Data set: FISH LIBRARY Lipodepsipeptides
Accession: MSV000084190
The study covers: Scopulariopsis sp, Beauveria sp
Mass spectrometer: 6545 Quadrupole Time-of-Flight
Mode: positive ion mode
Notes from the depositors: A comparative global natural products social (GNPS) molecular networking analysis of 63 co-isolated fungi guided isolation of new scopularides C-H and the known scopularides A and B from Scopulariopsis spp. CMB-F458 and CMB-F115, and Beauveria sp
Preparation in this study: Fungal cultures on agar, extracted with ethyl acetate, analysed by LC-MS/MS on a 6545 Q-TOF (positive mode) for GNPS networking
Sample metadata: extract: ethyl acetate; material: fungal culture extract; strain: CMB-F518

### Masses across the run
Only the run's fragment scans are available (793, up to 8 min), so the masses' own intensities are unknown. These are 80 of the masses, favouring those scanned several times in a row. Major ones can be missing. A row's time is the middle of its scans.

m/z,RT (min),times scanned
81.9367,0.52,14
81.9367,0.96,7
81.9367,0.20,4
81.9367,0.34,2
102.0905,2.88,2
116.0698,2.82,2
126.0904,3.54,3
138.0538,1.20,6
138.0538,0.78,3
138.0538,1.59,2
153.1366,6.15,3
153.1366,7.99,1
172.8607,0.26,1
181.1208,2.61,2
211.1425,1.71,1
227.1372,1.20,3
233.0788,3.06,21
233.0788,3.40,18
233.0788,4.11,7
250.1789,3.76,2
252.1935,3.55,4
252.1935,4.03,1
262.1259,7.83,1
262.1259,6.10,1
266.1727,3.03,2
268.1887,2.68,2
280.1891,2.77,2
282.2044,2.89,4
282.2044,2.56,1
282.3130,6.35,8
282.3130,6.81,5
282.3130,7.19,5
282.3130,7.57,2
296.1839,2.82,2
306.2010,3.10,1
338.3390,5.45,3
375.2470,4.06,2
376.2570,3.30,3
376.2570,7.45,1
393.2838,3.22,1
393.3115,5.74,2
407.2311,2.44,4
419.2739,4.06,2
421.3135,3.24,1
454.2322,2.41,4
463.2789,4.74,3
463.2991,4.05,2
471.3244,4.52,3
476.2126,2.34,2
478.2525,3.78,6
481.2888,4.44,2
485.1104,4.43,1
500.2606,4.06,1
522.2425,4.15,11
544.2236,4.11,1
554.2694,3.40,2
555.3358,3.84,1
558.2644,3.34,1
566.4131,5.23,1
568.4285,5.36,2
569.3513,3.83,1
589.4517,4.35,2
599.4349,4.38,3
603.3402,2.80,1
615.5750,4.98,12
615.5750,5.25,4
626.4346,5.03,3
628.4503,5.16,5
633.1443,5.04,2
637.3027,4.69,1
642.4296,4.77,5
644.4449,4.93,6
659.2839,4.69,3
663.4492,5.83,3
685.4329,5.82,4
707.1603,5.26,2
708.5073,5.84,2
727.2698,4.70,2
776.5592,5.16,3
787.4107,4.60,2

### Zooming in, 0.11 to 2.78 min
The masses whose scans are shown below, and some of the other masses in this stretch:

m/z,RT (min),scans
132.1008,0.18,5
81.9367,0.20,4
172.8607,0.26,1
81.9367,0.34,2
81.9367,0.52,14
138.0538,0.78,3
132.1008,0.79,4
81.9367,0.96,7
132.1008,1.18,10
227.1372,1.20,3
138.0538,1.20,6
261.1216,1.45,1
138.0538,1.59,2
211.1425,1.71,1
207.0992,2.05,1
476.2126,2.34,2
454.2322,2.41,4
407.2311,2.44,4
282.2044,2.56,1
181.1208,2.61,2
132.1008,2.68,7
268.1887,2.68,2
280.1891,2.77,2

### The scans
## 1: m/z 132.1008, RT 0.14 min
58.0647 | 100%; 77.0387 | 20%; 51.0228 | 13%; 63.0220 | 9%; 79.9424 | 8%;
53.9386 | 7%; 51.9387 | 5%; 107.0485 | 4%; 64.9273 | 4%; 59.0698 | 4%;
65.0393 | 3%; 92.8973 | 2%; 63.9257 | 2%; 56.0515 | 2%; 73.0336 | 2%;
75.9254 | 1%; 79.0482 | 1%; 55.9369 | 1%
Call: Composition C6H14NO2+; not identified further. A better scan would help confirm this. Confidence 0.98.
Possible structures (probability): 0.26 Alanine betaine, CC(C(=O)[O-])[N+](C)(C)C as [M+H]+; 0.05 (2-methoxy-2-oxoethyl)-trimethylazanium, COC(=O)C[N+](C)(C)C as [M]+; 0.04 Beta-alanine betaine, C[N+](C)(C)CCC(=O)[O-] as [M+H]+; 0.03 (3-hydroxy-2-oxopropyl)-trimethylazanium, C[N+](C)(C)CC(=O)CO as [M]+; 0.62 something else
Assigned peaks: 51.0228 C4H3+; 58.0647 C3H8N+ loss of C3H6O2; 63.0220 C5H3+

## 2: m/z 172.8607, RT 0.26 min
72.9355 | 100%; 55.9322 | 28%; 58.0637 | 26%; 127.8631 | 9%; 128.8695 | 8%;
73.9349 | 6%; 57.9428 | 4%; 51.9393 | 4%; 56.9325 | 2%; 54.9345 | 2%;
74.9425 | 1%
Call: Reads as inorganic or metal-containing ion. Confidence 0.80.

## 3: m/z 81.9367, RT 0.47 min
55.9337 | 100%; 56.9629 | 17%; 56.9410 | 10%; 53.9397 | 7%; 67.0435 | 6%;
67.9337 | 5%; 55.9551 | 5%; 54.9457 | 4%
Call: Reads as inorganic or metal-containing ion. Confidence 0.80.

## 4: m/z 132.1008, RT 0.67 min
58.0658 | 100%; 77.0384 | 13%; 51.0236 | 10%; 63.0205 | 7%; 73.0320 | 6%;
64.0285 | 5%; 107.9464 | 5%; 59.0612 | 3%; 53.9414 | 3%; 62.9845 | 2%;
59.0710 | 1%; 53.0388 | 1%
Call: Composition C6H14NO2+; not identified further. A better scan would help confirm this. Confidence 0.98.
Possible structures (probability): 0.26 Alanine betaine, CC(C(=O)[O-])[N+](C)(C)C as [M+H]+; 0.05 (2-methoxy-2-oxoethyl)-trimethylazanium, COC(=O)C[N+](C)(C)C as [M]+; 0.04 Beta-alanine betaine, C[N+](C)(C)CCC(=O)[O-] as [M+H]+; 0.03 (3-hydroxy-2-oxopropyl)-trimethylazanium, C[N+](C)(C)CC(=O)CO as [M]+; 0.62 something else
Assigned peaks: 51.0236 C4H3+; 58.0658 C3H8N+ loss of C3H6O2

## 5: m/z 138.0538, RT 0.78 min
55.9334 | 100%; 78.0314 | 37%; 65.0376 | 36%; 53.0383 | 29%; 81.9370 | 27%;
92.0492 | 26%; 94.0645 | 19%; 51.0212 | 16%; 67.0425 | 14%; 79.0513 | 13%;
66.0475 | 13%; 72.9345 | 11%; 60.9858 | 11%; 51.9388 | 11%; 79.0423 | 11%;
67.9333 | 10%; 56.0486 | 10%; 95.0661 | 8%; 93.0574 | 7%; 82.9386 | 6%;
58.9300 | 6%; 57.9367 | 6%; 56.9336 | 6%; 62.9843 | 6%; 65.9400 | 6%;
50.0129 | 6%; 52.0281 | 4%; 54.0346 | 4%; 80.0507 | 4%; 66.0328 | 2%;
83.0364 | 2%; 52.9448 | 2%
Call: Composition C7H8NO2+; not identified further. Some main peaks are unassigned, so the spectrum may be mixed.

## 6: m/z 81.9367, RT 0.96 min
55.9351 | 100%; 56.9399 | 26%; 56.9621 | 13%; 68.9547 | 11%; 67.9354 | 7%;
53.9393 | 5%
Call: Reads as inorganic or metal-containing ion. Confidence 0.80.

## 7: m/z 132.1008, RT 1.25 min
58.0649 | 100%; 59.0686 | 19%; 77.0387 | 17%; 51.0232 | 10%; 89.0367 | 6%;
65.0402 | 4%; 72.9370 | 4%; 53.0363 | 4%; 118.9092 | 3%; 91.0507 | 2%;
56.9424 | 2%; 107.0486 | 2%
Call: Ion C6H14NO2+, likely [M+H]+ of C6H13NO2; structure open. A better scan would help confirm this. Confidence 0.82.
Assigned peaks: 51.0232 C4H3+; 58.0649 C3H8N+ loss of C3H6O2; 65.0402 C5H5+

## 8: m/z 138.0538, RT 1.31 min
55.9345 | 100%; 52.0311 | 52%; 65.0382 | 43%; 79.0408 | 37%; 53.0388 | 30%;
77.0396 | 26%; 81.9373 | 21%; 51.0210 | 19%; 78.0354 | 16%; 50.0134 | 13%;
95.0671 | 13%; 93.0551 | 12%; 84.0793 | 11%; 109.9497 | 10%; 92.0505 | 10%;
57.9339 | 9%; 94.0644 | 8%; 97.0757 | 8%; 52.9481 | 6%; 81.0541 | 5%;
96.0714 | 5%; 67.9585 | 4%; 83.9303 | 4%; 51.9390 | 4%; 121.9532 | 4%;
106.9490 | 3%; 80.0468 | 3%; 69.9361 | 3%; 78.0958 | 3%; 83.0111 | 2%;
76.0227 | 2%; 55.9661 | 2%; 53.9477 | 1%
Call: Composition C7H8NO2+; not identified further. Confidence 0.98. Likely class: Pyridines and derivatives. A better scan would help confirm this.
Assigned peaks: 51.0210 C4H3+ loss of C3H5NO2; 53.0388 C4H5+ loss of C3H3NO2; 65.0382 C5H5+ loss of C2H3NO2; 77.0396 C6H5+ loss of CH3NO2; 78.0354 C5H4N+ loss of C2H4O2; 92.0505 C6H6N+ loss of CH2O2; 94.0644 C6H8N+ loss of CO2

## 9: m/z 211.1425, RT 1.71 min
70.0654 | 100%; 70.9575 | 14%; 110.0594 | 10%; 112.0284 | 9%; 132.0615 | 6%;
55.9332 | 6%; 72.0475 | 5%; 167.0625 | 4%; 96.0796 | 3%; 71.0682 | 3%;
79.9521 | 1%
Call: [M+H]+ of C11H18N2O2; a weak lead is Cyclo(proline-leucine), CC(C)CC1NC(=O)C2CCCN2C1=O or something close to it. Confidence 0.61. Likely class: Carboxylic acids and derivatives.
Assigned peaks: 70.0654 C4H8N+; 110.0594 C6H8NO+

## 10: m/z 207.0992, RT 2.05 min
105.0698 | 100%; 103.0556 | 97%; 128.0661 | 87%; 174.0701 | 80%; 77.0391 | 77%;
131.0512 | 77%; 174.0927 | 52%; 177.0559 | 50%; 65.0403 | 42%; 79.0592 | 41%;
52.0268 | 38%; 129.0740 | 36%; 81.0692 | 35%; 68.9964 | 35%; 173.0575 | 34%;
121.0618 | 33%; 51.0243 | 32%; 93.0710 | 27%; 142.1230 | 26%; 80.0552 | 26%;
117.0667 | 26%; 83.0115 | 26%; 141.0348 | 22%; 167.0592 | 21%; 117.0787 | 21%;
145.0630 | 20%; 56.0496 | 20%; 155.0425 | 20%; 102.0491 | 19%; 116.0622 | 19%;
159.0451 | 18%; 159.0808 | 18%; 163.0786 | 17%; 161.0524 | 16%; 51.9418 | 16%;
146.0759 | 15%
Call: Tentative composition C12H15O3+. Some main peaks are unassigned, so the spectrum may be mixed.

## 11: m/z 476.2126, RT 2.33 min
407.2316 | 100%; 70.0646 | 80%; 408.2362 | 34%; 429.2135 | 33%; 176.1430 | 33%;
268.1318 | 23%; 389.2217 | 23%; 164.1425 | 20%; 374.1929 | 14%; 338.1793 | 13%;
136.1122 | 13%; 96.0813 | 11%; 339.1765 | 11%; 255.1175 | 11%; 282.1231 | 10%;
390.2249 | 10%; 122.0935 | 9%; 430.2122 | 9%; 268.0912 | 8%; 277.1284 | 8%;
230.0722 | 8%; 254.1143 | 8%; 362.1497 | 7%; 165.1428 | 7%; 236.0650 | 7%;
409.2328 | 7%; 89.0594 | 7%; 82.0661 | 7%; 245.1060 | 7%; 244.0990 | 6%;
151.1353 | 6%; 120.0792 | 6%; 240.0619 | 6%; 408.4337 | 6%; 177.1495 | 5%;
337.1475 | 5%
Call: Ion C25H31N3NaO5+, likely [M+Na]+ of C25H31N3O5; structure open. Confidence 0.72.
Possible structures for C25H31N3O5 [M+Na]+ (probability): 0.48 Citrinalin B, CC1(C)CC(=O)c2c(ccc3c2NC(=O)C32CC3([N+](=O)[O-])CN4CCCC4CC3C2(C)C)O1; 0.11 Cycloexpansamine B, CC1(C)CC(=O)c2c(O)ccc3c2N1C(=O)C31CC2([N+](=O)[O-])CN3CCCC3CC2C1(C)C; 0.41 something else
Assigned peaks: 70.0646 C4H8N+; 82.0661 C5H8N+; 96.0813 C6H10N+; 136.1122 C9H14N+; 164.1425 C11H18N+; 176.1430 C12H18N+; 177.1495 C9H21O3+; 277.1284 C16H18N2NaO+; 337.1475 C18H22N2NaO3+; 407.2316 C25H31N2O3+ loss of NNaO2; 430.2122 C24H29N3NaO3+ loss of CH2O2

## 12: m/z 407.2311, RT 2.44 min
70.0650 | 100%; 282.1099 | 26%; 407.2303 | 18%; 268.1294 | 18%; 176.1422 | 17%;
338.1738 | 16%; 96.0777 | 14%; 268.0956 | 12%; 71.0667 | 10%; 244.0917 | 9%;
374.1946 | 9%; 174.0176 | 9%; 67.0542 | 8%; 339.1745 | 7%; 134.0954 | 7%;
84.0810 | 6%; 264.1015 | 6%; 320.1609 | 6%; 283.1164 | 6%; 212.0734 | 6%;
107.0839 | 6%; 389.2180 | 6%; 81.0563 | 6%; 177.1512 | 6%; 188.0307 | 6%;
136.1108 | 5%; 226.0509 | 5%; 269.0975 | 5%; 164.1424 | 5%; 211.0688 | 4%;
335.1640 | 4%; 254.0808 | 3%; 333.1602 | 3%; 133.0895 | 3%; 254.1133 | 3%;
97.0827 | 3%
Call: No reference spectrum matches. Candidate ion formulas, none certain: C25H31N2O3+, score 0.81. The first would be C25H30N2O3 as [M+H]+. Under C25H31N2O3+: fragments: 389.2180 C25H29N2O2+, 338.1738 C21H24NO3+, 320.1609 C21H22NO2+, 282.1099 C17H16NO3+, 268.1294 C17H18NO2+, 268.0956 C16H14NO3+, 264.1015 C17H14NO2+, 226.0509 C13H8NO3+, 176.1422 C12H18N+, 164.1424 C11H18N+, 136.1108 C9H14N+, 134.0954 C9H12N+, 107.0839 C8H11+, 84.0810 C5H10N+, 70.0650 C4H8N+, 67.0542 C5H7+.

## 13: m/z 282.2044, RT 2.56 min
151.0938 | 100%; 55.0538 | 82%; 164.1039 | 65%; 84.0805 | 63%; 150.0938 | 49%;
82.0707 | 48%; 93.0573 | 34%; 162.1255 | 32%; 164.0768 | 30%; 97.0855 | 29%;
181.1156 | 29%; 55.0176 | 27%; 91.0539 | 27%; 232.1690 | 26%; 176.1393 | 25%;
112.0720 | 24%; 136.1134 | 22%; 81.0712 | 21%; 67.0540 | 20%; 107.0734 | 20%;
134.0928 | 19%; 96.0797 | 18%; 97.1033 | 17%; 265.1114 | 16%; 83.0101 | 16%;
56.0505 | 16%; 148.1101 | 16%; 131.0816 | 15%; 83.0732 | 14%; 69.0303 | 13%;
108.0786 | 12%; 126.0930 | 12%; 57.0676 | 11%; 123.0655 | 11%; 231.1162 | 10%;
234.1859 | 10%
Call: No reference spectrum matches. No confident formula. Small ions: 136.1134 C9H14N+, 84.0805 C5H10N+, 81.0712 C6H9+, 56.0505 C3H6N+, 55.0538 C4H7+, 55.0176 C3H3O+. Possible markers: 84.0805 (lysine or pipecolate immonium).

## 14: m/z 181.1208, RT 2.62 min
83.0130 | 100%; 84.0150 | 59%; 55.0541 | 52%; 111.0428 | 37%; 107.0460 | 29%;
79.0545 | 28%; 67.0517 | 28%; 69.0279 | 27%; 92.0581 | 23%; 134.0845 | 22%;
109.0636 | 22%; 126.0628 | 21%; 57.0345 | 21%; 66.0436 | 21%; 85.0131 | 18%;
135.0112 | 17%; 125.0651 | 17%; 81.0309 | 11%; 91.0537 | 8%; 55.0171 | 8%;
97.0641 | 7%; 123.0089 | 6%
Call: Tentative composition C11H17O2+. A better scan would help confirm this. Some main peaks are unassigned, so the spectrum may be mixed.

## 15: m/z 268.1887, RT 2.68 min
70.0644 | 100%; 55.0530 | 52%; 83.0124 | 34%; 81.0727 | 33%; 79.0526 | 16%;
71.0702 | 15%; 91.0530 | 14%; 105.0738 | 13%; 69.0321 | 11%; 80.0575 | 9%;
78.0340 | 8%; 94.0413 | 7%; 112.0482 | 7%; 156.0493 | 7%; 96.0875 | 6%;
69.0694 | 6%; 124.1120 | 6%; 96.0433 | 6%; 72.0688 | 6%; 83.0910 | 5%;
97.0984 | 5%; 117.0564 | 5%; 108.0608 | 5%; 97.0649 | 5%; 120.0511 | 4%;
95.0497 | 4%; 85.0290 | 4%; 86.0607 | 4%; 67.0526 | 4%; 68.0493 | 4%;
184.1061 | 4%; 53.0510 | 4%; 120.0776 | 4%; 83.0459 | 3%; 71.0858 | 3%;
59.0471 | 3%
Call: Ion C15H26NO3+, likely [M+H]+ of C15H25NO3; structure open. Confidence 0.98.
Assigned peaks: 55.0530 C4H7+; 69.0321 C4H5O+; 69.0694 C5H9+; 70.0644 C4H8N+; 78.0340 C5H4N+; 79.0526 C6H7+; 83.0124 C4H3O2+; 85.0290 C4H5O2+; 86.0607 C4H8NO+; 91.0530 C7H7+; 95.0497 C6H7O+; 96.0433 C5H6NO+; 97.0649 C6H9O+; 124.1120 C8H14N+

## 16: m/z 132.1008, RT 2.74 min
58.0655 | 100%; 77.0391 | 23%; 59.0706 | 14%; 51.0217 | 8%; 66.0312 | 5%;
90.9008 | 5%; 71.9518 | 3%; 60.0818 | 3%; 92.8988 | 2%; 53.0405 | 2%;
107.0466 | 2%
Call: Composition C6H14NO2+; not identified further. A better scan would help confirm this. Confidence 0.98.
Possible structures (probability): 0.26 Alanine betaine, CC(C(=O)[O-])[N+](C)(C)C as [M+H]+; 0.05 (2-methoxy-2-oxoethyl)-trimethylazanium, COC(=O)C[N+](C)(C)C as [M]+; 0.04 Beta-alanine betaine, C[N+](C)(C)CCC(=O)[O-] as [M+H]+; 0.03 (3-hydroxy-2-oxopropyl)-trimethylazanium, C[N+](C)(C)CC(=O)CO as [M]+; 0.62 something else
Assigned peaks: 51.0217 C4H3+; 58.0655 C3H8N+ loss of C3H6O2

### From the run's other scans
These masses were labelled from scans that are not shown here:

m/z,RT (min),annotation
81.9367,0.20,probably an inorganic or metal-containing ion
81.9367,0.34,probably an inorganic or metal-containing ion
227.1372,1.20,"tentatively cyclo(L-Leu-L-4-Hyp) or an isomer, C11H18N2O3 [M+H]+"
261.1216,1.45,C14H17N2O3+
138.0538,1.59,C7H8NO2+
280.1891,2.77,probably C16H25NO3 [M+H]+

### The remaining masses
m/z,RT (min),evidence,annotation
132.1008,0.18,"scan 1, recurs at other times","probably C6H14NO2+ (perhaps background, or a peak's tail)"
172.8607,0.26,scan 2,probably an inorganic or metal-containing ion
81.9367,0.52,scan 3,probably an inorganic or metal-containing ion
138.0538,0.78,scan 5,probably C7H8NO2+ (the spectrum may be mixed)
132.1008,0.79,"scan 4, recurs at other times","probably C6H14NO2+ (perhaps background, or a peak's tail)"
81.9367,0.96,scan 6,probably an inorganic or metal-containing ion
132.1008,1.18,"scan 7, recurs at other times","probably C6H13NO2 [M+H]+ (perhaps background, or a peak's tail)"
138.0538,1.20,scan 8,probably C7H8NO2+
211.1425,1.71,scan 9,"tentatively Cyclo(proline-leucine) or an isomer, C11H18N2O2 [M+H]+"
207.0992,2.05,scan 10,tentatively C12H15O3+ (the spectrum may be mixed)
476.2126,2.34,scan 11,probably C25H31N3O5 [M+Na]+
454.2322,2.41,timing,probably [M+H]+ of the molecule that gives 476.2126 (C25H31N3O5)
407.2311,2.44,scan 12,unassigned
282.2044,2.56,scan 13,unassigned
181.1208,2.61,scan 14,tentatively C11H17O2+ (the spectrum may be mixed)
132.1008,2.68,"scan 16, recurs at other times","probably C6H14NO2+ (perhaps background, or a peak's tail)"
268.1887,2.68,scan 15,probably C15H25NO3 [M+H]+

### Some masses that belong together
- At 2.34 min, 2 masses probably come from one molecule, C25H31N3O5: 476.2126 [M+Na]+ and 454.2322 [M+H]+.